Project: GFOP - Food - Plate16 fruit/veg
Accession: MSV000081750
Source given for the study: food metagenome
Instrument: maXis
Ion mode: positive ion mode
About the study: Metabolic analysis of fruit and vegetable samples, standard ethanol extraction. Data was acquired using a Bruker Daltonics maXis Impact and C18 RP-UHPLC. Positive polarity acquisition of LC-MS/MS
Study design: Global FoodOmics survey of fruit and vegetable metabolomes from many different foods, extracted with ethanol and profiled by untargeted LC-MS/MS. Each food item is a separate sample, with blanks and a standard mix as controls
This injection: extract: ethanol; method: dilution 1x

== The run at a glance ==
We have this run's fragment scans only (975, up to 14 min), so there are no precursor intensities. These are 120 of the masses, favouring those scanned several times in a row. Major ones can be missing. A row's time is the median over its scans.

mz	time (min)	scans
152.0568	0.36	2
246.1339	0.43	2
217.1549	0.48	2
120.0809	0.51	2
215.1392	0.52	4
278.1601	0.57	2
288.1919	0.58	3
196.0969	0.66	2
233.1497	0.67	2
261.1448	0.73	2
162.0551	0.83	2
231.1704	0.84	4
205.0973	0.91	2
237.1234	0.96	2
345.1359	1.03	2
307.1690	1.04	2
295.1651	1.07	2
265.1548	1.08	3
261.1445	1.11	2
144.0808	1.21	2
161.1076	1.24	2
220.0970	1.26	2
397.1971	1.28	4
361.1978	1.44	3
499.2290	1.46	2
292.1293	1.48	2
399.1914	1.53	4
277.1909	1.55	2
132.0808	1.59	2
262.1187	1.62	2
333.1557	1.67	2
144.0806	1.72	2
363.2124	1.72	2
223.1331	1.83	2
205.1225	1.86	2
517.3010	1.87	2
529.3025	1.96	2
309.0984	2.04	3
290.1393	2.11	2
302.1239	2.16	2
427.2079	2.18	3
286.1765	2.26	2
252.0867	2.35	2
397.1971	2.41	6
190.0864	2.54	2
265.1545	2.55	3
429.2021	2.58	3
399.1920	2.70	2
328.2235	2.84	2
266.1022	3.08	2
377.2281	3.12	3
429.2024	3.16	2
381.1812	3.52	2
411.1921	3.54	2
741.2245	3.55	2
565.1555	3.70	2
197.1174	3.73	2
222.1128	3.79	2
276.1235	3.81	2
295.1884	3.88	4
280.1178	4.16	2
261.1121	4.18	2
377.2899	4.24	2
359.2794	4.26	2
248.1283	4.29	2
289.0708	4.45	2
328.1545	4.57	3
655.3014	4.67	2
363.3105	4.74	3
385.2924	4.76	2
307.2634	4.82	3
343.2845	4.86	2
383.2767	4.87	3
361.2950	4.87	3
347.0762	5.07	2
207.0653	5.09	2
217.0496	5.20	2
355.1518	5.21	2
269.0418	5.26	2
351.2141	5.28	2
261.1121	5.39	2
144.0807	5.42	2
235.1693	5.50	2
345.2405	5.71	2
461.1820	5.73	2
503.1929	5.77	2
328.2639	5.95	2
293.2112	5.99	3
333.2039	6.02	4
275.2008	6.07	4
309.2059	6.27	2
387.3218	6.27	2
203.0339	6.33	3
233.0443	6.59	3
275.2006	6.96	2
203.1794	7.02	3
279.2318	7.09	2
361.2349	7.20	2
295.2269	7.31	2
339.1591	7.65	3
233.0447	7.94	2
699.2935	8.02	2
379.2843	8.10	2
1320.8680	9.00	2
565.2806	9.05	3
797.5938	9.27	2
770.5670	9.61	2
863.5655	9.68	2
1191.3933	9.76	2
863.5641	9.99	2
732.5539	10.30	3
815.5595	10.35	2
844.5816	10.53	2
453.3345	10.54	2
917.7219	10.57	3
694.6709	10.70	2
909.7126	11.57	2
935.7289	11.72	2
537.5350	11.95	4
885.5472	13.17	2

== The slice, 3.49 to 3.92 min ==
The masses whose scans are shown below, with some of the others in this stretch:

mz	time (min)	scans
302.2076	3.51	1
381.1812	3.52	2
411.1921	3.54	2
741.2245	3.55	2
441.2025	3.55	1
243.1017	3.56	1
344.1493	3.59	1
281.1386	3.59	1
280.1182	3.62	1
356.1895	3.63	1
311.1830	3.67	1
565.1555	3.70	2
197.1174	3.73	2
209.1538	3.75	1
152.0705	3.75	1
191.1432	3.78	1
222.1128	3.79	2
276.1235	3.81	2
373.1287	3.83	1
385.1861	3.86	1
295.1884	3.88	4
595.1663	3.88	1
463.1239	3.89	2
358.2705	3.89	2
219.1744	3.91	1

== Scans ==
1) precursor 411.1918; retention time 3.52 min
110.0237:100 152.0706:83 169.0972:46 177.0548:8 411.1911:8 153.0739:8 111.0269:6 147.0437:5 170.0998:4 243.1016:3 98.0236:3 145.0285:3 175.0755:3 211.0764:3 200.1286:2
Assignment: Likely formula C23H26N2O5 ([M+H]+, ion C23H27N2O5+).
Peak formulas, by exact mass:
- 411.1911 C23H27N2O5+ (precursor)
- 177.0548 C10H9O3+
- 169.0972 C8H13N2O2+
- 152.0706 C8H10NO2+
- 147.0437 C9H7O2+
- 110.0237 C5H4NO2+

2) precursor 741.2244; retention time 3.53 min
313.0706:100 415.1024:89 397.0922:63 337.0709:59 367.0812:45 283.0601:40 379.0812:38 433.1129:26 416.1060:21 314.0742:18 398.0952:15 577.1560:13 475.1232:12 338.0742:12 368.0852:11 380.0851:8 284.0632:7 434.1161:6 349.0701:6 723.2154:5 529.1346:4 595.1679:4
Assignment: [M+H]+ of C33H40O19; a weak lead is 7-O-[alpha-rhamnosyl-(1->2)-glucosyl]isovitexin, CC1OC(OC2C(Oc3cc4oc(-c5ccc(O)cc5)cc(=O)c4c(O)c3C3OC(CO)C(O)C(O)C3O)OC(CO)C(O)C2O)C(O)C(O)C1O or something close to it. Likely class: Flavonoids.
Peak formulas, by exact mass:
- 723.2154 C33H39O18+ loss of H2O
- 595.1679 C27H31O15+ loss of C6H10O4
- 577.1560 C27H29O14+ loss of C6H12O5
- 529.1346 C26H25O12+
- 475.1232 C23H23O11+
- 433.1129 C21H21O10+
- 415.1024 C21H19O9+
- 397.0922 C21H17O8+
- 379.0812 C21H15O7+
- 367.0812 C20H15O7+
- 349.0701 C20H13O6+
- 337.0709 C19H13O6+
- 313.0706 C17H13O6+
- 283.0601 C16H11O5+

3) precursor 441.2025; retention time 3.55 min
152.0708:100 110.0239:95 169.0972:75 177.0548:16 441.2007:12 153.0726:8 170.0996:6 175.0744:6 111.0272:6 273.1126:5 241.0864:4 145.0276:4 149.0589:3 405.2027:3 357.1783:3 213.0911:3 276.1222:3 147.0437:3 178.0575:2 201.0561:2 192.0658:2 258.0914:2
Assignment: Likely formula C24H28N2O6 ([M+H]+, ion C24H29N2O6+).
Peak formulas, by exact mass:
- 441.2007 C24H29N2O6+ (precursor)
- 273.1126 C16H17O4+ loss of C8H12N2O2
- 241.0864 C15H13O3+
- 177.0548 C10H9O3+
- 169.0972 C8H13N2O2+
- 152.0708 C8H10NO2+
- 110.0239 C5H4NO2+

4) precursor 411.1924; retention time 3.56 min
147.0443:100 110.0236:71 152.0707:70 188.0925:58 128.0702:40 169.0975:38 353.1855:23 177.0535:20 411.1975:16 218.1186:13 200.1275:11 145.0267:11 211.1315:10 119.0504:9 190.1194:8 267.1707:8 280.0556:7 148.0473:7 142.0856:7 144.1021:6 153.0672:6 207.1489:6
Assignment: Likely formula C23H26N2O5 ([M+H]+, ion C23H27N2O5+). This scan alone may not settle the call.
Peak formulas, by exact mass:
- 353.1855 C21H25N2O3+ loss of C2H2O2
- 218.1186 C13H16NO2+ loss of C10H11NO3
- 207.1489 C12H19N2O+
- 200.1275 C10H18NO3+
- 188.0925 C8H14NO4+
- 169.0975 C8H13N2O2+
- 152.0707 C8H10NO2+
- 147.0443 C9H7O2+
- 144.1021 C7H14NO2+
- 142.0856 C7H12NO2+
- 128.0702 C6H10NO2+
- 110.0236 C5H4NO2+

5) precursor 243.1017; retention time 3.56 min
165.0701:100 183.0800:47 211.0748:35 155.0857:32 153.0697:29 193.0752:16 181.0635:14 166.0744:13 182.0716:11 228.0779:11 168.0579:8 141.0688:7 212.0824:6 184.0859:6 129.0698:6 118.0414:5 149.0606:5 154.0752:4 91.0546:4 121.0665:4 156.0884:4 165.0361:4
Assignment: Likely formula C15H14O3 ([M+H]+, ion C15H15O3+).
Peak formulas, by exact mass:
- 228.0779 C14H12O3+•
- 211.0748 C14H11O2+ loss of CH4O
- 183.0800 C13H11O+ loss of C2H4O2
- 165.0701 C13H9+ loss of C2H6O3
- 155.0857 C12H11+ loss of C3H4O3
- 153.0697 C12H9+ loss of C3H6O3
- 149.0606 C9H9O2+ loss of C6H6O
- 129.0698 C10H9+ loss of C5H6O3
- 91.0546 C7H7+ loss of C8H8O3

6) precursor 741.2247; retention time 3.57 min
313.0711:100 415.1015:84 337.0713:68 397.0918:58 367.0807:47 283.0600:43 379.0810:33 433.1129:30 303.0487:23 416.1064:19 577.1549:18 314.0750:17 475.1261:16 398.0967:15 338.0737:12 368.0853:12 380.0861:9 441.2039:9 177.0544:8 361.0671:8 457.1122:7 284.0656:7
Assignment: [M+H]+ of C33H40O19; a weak lead is 7-O-[alpha-rhamnosyl-(1->2)-glucosyl]isovitexin, CC1OC(OC2C(Oc3cc4oc(-c5ccc(O)cc5)cc(=O)c4c(O)c3C3OC(CO)C(O)C(O)C3O)OC(CO)C(O)C2O)C(O)C(O)C1O or something close to it. Likely class: Flavonoids.
Peak formulas, by exact mass:
- 577.1549 C27H29O14+ loss of C6H12O5
- 457.1122 C23H21O10+
- 433.1129 C21H21O10+
- 415.1015 C21H19O9+
- 397.0918 C21H17O8+
- 379.0810 C21H15O7+
- 367.0807 C20H15O7+
- 337.0713 C19H13O6+
- 313.0711 C17H13O6+
- 283.0600 C16H11O5+
- 177.0544 C10H9O3+

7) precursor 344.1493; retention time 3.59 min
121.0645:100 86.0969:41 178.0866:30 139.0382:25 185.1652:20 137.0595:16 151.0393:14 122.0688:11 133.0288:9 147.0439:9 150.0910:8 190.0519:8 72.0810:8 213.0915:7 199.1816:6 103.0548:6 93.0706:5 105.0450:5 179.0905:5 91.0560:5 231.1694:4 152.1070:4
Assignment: Best ion formula, uncertain: C19H22NO5+. This spectrum alone may not be enough to confirm it.
Peak formulas, by exact mass:
- 213.0915 C14H13O2+ loss of C5H9NO3
- 178.0866 C10H12NO2+ loss of C9H10O3
- 151.0393 C8H7O3+ loss of C11H15NO2
- 150.0910 C9H12NO+ loss of C10H10O4
- 147.0439 C9H7O2+ loss of C10H15NO3
- 139.0382 C7H7O3+
- 137.0595 C8H9O2+
- 133.0288 C8H5O2+
- 121.0645 C8H9O+
- 103.0548 C8H7+
- 93.0706 C7H9+
- 86.0969 C5H12N+
- 72.0810 C4H10N+

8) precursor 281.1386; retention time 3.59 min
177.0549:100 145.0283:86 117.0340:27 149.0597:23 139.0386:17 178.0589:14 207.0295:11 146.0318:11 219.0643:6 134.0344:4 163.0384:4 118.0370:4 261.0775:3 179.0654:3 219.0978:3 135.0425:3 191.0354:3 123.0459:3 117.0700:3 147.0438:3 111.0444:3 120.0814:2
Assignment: Likely formula C15H20O5 ([M+H]+, ion C15H21O5+). Likely class: Cinnamic acids and derivatives.
Peak formulas, by exact mass:
- 219.0643 C12H11O4+
- 177.0549 C10H9O3+ loss of C5H12O2
- 149.0597 C9H9O2+ loss of C6H12O3
- 145.0283 C9H5O2+
- 139.0386 C7H7O3+ loss of C8H14O2
- 117.0340 C8H5O+ loss of C7H16O4

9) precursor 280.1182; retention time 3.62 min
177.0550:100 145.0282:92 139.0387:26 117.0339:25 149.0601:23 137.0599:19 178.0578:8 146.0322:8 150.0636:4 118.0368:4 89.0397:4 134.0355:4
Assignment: Ion formula C14H18NO5+; adduct and structure open.
Peak formulas, by exact mass:
- 177.0550 C10H9O3+ loss of C4H9NO2
- 149.0601 C9H9O2+ loss of C5H9NO3
- 145.0282 C9H5O2+ loss of C5H13NO3
- 139.0387 C7H7O3+ loss of C7H11NO2
- 137.0599 C8H9O2+ loss of C6H9NO3
- 117.0339 C8H5O+ loss of C6H13NO4

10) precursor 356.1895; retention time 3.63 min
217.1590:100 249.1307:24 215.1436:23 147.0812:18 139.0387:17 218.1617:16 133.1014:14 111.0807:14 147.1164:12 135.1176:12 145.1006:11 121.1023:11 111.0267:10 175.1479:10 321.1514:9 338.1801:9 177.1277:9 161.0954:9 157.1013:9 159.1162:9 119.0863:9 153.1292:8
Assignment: Ion formula C18H30NO4S+; adduct and structure open.
Peak formulas, by exact mass:
- 321.1514 C18H25O3S+ loss of H2O + NH3
- 249.1307 C15H21OS+ loss of C3H9NO3
- 217.1590 C15H21O+ loss of C3H9NO3S
- 215.1436 C15H19O+
- 177.1277 C12H17O+ loss of C6H13NO3S
- 175.1479 C13H19+ loss of C5H11NO4S
- 161.0954 C11H13O+ loss of C7H17NO3S
- 159.1162 C12H15+ loss of C6H15NO4S
- 157.1013 C12H13+
- 147.1164 C11H15+
- 147.0812 C10H11O+
- 145.1006 C11H13+
- 139.0387 C7H7O3+
- 135.1176 C10H15+
- 133.1014 C10H13+
- 119.0863 C9H11+
- 111.0807 C7H11O+
- 111.0267 C6H7S+

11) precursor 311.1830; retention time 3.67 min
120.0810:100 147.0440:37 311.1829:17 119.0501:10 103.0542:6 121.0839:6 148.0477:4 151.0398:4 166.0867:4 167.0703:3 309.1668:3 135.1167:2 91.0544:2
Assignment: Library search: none. Formula: undetermined. By mass alone: 120.0810 C8H10N+, 103.0542 C8H7+. Possible markers: 120.0810 (phenylalanine immonium).

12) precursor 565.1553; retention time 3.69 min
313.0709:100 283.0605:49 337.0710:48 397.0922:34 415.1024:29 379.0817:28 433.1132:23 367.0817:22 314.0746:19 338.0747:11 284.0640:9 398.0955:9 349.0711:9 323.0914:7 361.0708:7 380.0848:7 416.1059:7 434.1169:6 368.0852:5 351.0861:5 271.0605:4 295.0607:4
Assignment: Likely formula C26H28O14 ([M+H]+, ion C26H29O14+).
Peak formulas, by exact mass:
- 433.1132 C21H21O10+ loss of C5H8O4
- 415.1024 C21H19O9+ loss of C5H10O5
- 397.0922 C21H17O8+ loss of C5H12O6
- 367.0817 C20H15O7+ loss of C6H14O7
- 351.0861 C20H15O6+
- 337.0710 C19H13O6+
- 323.0914 C19H15O5+
- 313.0709 C17H13O6+
- 283.0605 C16H11O5+
Ranked candidates for C26H28O14 [M+H]+:
- O=c1cc(-c2ccc(O)cc2)oc2c(C3OC(CO)C(O)C(O)C3OC3OCC(O)C(O)C3O)c(O)cc(O)c12 0.34
- Isovitexin 2''-O-arabinoside, O=c1cc(-c2ccc(O)cc2)oc2cc(O)c(C3OC(CO)C(O)C(O)C3OC3OCC(O)C(O)C3O)c(O)c12 0.13
- other 0.53

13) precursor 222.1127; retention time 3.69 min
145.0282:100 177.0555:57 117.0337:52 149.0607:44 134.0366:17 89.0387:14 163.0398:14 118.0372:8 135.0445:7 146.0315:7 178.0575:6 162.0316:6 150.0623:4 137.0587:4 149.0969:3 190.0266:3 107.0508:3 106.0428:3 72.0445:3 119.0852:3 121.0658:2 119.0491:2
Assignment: Ion formula C12H16NO3+; adduct and structure open. Likely class: Cinnamic acids and derivatives.
Peak formulas, by exact mass:
- 177.0555 C10H9O3+ loss of C2H7N
- 163.0398 C9H7O3+ loss of C3H9N
- 149.0607 C9H9O2+ loss of C3H7NO
- 145.0282 C9H5O2+
- 135.0445 C8H7O2+ loss of C4H9NO
- 134.0366 C8H6O2+•
- 117.0337 C8H5O+ loss of C4H11NO2
- 89.0387 C7H5+ loss of C5H11NO3

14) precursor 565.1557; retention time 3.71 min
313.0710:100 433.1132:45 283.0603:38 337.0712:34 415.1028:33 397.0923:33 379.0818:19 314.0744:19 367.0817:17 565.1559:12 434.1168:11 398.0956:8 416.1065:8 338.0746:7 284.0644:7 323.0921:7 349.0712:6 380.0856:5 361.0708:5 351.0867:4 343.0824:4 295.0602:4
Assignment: Likely formula C26H28O14 ([M+H]+, ion C26H29O14+).
Peak formulas, by exact mass:
- 565.1559 C26H29O14+ (precursor)
- 433.1132 C21H21O10+ loss of C5H8O4
- 415.1028 C21H19O9+ loss of C5H10O5
- 397.0923 C21H17O8+ loss of C5H12O6
- 367.0817 C20H15O7+ loss of C6H14O7
- 351.0867 C20H15O6+
- 343.0824 C18H15O7+
- 337.0712 C19H13O6+
- 323.0921 C19H15O5+
- 313.0710 C17H13O6+
- 295.0602 C17H11O5+
- 283.0603 C16H11O5+
Ranked candidates for C26H28O14 [M+H]+:
- O=c1cc(-c2ccc(O)cc2)oc2c(C3OC(CO)C(O)C(O)C3OC3OCC(O)C(O)C3O)c(O)cc(O)c12 0.34
- Isovitexin 2''-O-arabinoside, O=c1cc(-c2ccc(O)cc2)oc2cc(O)c(C3OC(CO)C(O)C(O)C3OC3OCC(O)C(O)C3O)c(O)c12 0.13
- other 0.53

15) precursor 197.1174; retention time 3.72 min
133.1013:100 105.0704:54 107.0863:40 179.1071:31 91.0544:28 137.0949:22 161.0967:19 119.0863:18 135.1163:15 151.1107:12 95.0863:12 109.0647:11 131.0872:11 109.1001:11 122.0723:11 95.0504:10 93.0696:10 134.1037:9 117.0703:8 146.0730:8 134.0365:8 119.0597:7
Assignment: Putatively Loliolide (C11H16O3, [M+H]+): CC1(C)CC(O)CC2(C)OC(=O)C=C12. Class: Benzofurans.
Peak formulas, by exact mass:
- 179.1071 C11H15O2+ loss of H2O
- 161.0967 C11H13O+ loss of 2 H2O
- 135.1163 C10H15+ loss of CH2O3
- 133.1013 C10H13+ loss of CH2O2 + H2O
- 119.0863 C9H11+ loss of C2H6O3
- 117.0703 C9H9+
- 109.0647 C7H9O+ loss of C4H8O2
- 107.0863 C8H11+ loss of C3H6O3
- 105.0704 C8H9+ loss of C3H8O3
- 95.0863 C7H11+ loss of C4H6O3
- 93.0696 C7H9+ loss of C4H8O3
- 91.0544 C7H7+ loss of C4H10O3

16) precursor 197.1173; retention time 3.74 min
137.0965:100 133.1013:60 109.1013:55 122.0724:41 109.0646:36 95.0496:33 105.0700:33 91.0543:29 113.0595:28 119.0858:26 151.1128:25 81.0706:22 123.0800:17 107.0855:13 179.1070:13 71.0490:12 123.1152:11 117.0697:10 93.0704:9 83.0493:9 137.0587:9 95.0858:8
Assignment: Likely formula C11H16O3 ([M+H]+, ion C11H17O3+).
Peak formulas, by exact mass:
- 179.1070 C11H15O2+ loss of H2O
- 151.1128 C10H15O+ loss of CH2O2
- 137.0965 C9H13O+ loss of C2H4O2
- 133.1013 C10H13+ loss of CH2O2 + H2O
- 123.0800 C8H11O+ loss of C3H6O2
- 122.0724 C8H10O+•
- 119.0858 C9H11+ loss of C2H6O3
- 117.0697 C9H9+
- 113.0595 C6H9O2+ loss of C5H8O
- 109.1013 C8H13+ loss of C3H4O3
- 109.0646 C7H9O+ loss of C4H8O2
- 107.0855 C8H11+ loss of C3H6O3
- 105.0700 C8H9+ loss of C3H8O3
- 95.0858 C7H11+ loss of C4H6O3
- 95.0496 C6H7O+ loss of C5H10O2
- 93.0704 C7H9+ loss of C4H8O3
- 91.0543 C7H7+ loss of C4H10O3
- 83.0493 C5H7O+ loss of C6H10O2
- 81.0706 C6H9+ loss of C5H8O3
- 71.0490 C4H7O+ loss of C7H10O2
Ranked candidates for C11H16O3 [M+H]+:
- Loliolide, CC1(C)CC(O)CC2(C)OC(=O)C=C12 0.17
- 2-[(1S)-2,2,4-trimethyl-5-oxocyclohex-3-en-1-yl]acetic acid, CC1=CC(C)(C)C(CC(=O)O)CC1=O 0.07
- 2-(2,6,6-trimethyl-4-oxocyclohex-2-en-1-yl)acetic acid, CC1=CC(=O)CC(C)(C)C1CC(=O)O 0.07
- 4,4,7a-trimethyl-3,3a,6,7-tetrahydro-1-benzofuran-2,5-dione, CC12CCC(=O)C(C)(C)C1CC(=O)O2 0.04
- other 0.65

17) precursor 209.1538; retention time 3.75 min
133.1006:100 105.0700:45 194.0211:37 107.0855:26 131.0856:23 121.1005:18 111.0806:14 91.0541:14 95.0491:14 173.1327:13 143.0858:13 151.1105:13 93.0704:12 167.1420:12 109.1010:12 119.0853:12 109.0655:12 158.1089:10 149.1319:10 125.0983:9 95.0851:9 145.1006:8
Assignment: Ion formula C13H21O2+; adduct and structure open.
Peak formulas, by exact mass:
- 173.1327 C13H17+ loss of 2 H2O
- 158.1089 C12H14+•
- 149.1319 C11H17+ loss of C2H4O2
- 145.1006 C11H13+
- 143.0858 C11H11+
- 133.1006 C10H13+ loss of C3H8O2
- 131.0856 C10H11+
- 121.1005 C9H13+ loss of C4H8O2
- 119.0853 C9H11+ loss of C4H10O2
- 111.0806 C7H11O+ loss of C6H10O
- 109.1010 C8H13+ loss of C5H8O2
- 109.0655 C7H9O+ loss of C6H12O
- 107.0855 C8H11+ loss of C5H10O2
- 105.0700 C8H9+ loss of C5H12O2
- 95.0851 C7H11+ loss of C6H10O2
- 95.0491 C6H7O+ loss of C7H14O
- 93.0704 C7H9+ loss of C6H12O2
- 91.0541 C7H7+ loss of C6H14O2

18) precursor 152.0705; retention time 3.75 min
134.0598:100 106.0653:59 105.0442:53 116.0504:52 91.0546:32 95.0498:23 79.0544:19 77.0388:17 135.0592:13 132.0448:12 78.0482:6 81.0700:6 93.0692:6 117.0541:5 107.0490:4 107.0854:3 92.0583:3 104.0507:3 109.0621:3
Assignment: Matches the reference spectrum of N-Methylanthranilic Acid. Formula C8H9NO2, ion [M+H]+, structure CNc1ccccc1C(=O)O. Belongs to Benzenoids > Benzene and substituted derivatives.
Peak formulas, by exact mass:
- 134.0598 C8H8NO+ loss of H2O
- 116.0504 C8H6N+ loss of 2 H2O
- 106.0653 C7H8N+ loss of CH2O2
- 95.0498 C6H7O+ loss of C2H3NO
- 91.0546 C7H7+ loss of CH3NO2
- 79.0544 C6H7+ loss of C2H3NO2
- 77.0388 C6H5+ phenyl

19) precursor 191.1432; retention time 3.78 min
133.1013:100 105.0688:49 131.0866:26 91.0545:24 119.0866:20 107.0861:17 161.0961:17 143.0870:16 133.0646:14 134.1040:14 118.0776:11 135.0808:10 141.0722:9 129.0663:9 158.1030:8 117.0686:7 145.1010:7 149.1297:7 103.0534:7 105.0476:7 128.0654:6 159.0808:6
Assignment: Ion formula C13H19O+; adduct and structure open. This scan alone may not settle the call.
Peak formulas, by exact mass:
- 161.0961 C11H13O+ loss of C2H6
- 145.1010 C11H13+ loss of C2H6O
- 135.0808 C9H11O+ loss of C4H8
- 133.1013 C10H13+ loss of C3H6O
- 133.0646 C9H9O+ loss of C4H10
- 118.0776 C9H10+•
- 107.0861 C8H11+ loss of C5H8O
- 103.0534 C8H7+ loss of C5H12O
- 91.0545 C7H7+ loss of C6H12O

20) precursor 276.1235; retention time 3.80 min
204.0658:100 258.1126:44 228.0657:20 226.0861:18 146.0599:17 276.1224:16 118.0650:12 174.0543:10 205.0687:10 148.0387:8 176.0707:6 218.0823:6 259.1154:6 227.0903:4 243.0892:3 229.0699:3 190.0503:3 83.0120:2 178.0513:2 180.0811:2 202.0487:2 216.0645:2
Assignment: Likely formula C15H17NO4 ([M+H]+, ion C15H18NO4+). Likely class: Quinolines and derivatives.
Peak formulas, by exact mass:
- 276.1224 C15H18NO4+ (precursor)
- 258.1126 C15H16NO3+ loss of H2O
- 228.0657 C13H10NO3+
- 226.0861 C14H12NO2+
- 204.0658 C11H10NO3+ loss of C4H8O
- 176.0707 C10H10NO2+ loss of C5H8O2
- 174.0543 C10H8NO2+ loss of C5H10O2
- 148.0387 C8H6NO2+ loss of C7H12O2
- 146.0599 C9H8NO+ loss of C6H10O3
- 118.0650 C8H8N+ loss of C7H10O4
Ranked candidates for C15H17NO4 [M+H]+:
- COc1c2c(nc3c(O)cccc13)OC(C(C)(C)O)C2 (in silico) 0.07
- COc1c2c(nc3ccc(O)cc13)OC(C(C)(C)O)C2 (in silico) 0.04
- COc1c2c(nc3ccc(O)cc13)OC(C)(C)C(O)C2 0.03
- other 0.86

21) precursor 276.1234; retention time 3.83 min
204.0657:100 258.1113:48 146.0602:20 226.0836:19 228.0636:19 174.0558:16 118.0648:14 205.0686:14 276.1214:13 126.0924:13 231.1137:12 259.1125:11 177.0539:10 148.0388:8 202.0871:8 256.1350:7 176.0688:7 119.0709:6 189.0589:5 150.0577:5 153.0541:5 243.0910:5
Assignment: Likely formula C15H17NO4 ([M+H]+, ion C15H18NO4+). Likely class: Quinolines and derivatives.
Peak formulas, by exact mass:
- 276.1214 C15H18NO4+ (precursor)
- 204.0657 C11H10NO3+ loss of C4H8O
- 202.0871 C12H12NO2+ loss of C3H6O2
- 177.0539 C10H9O3+ loss of C5H9NO
- 174.0558 C10H8NO2+ loss of C5H10O2
- 153.0541 C8H9O3+ loss of C7H9NO
- 148.0388 C8H6NO2+ loss of C7H12O2
- 146.0602 C9H8NO+ loss of C6H10O3
- 118.0648 C8H8N+ loss of C7H10O4
Ranked candidates for C15H17NO4 [M+H]+:
- COc1c2c(nc3c(O)cccc13)OC(C(C)(C)O)C2 (in silico) 0.07
- COc1c2c(nc3ccc(O)cc13)OC(C(C)(C)O)C2 (in silico) 0.04
- COc1c2c(nc3ccc(O)cc13)OC(C)(C)C(O)C2 0.03
- other 0.86

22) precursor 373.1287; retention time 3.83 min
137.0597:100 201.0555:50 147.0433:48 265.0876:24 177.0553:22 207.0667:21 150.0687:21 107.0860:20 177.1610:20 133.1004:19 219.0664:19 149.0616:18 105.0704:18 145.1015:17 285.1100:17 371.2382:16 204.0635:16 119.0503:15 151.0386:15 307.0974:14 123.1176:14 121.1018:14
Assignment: Best ion formula, uncertain: C20H21O7+.
Peak formulas, by exact mass:
- 307.0974 C19H15O4+
- 201.0555 C12H9O3+ loss of C8H12O4
- 177.0553 C10H9O3+ loss of C10H12O4
- 151.0386 C8H7O3+
- 147.0433 C9H7O2+
- 145.1015 C11H13+
- 137.0597 C8H9O2+
- 133.1004 C10H13+
- 123.1176 C9H15+
- 121.1018 C9H13+
- 107.0860 C8H11+
- 105.0704 C8H9+
Ranked candidates for C20H20O7 [M+H]+:
- COc1cc(C2OC(=O)C3C(c4ccc(O)c(OC)c4)OCC23)ccc1O 0.07
- nocomtal, COc1cc(C2Oc3cc(C=CC=O)cc(OC)c3OC2CO)ccc1O 0.04
- other 0.89

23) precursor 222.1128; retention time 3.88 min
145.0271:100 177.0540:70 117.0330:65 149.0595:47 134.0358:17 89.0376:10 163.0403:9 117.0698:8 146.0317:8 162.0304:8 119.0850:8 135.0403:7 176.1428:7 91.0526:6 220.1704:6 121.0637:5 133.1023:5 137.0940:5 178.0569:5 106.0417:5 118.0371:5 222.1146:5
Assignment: Best ion formula, uncertain: C12H16NO3+. This ion alone may not settle the call.
Peak formulas, by exact mass:
- 222.1146 C12H16NO3+ (precursor)
- 177.0540 C10H9O3+ loss of C2H7N
- 149.0595 C9H9O2+ loss of C3H7NO
- 134.0358 C8H6O2+•
- 119.0850 C9H11+ loss of C3H5NO3
- 117.0698 C9H9+ loss of C3H7NO3
- 117.0330 C8H5O+ loss of C4H11NO2

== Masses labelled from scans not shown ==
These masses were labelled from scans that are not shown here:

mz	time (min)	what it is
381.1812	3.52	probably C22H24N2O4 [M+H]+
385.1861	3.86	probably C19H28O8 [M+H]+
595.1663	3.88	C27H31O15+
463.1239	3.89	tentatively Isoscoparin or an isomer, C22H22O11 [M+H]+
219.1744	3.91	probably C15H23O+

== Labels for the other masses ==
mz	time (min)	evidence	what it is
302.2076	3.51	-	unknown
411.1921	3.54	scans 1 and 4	probably C23H26N2O5 [M+H]+
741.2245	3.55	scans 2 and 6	tentatively 7-O-[alpha-rhamnosyl-(1->2)-glucosyl]isovitexin or an isomer, C33H40O19 [M+H]+
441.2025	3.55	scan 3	probably C24H28N2O6 [M+H]+
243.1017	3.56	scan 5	probably C15H14O3 [M+H]+
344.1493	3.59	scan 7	tentatively C19H22NO5+
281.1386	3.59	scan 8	probably C15H20O5 [M+H]+
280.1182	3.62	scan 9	C14H18NO5+
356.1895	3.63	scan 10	C18H30NO4S+
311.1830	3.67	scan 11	unknown
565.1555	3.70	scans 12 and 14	probably C26H28O14 [M+H]+
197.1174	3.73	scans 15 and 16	putatively Loliolide, C11H16O3 [M+H]+
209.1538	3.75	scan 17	C13H21O2+
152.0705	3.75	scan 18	putatively N-Methylanthranilic Acid, C8H9NO2 [M+H]+
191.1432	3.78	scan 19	probably C13H19O+
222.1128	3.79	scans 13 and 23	C12H16NO3+
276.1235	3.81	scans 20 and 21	probably C15H17NO4 [M+H]+
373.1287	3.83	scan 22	tentatively C20H21O7+
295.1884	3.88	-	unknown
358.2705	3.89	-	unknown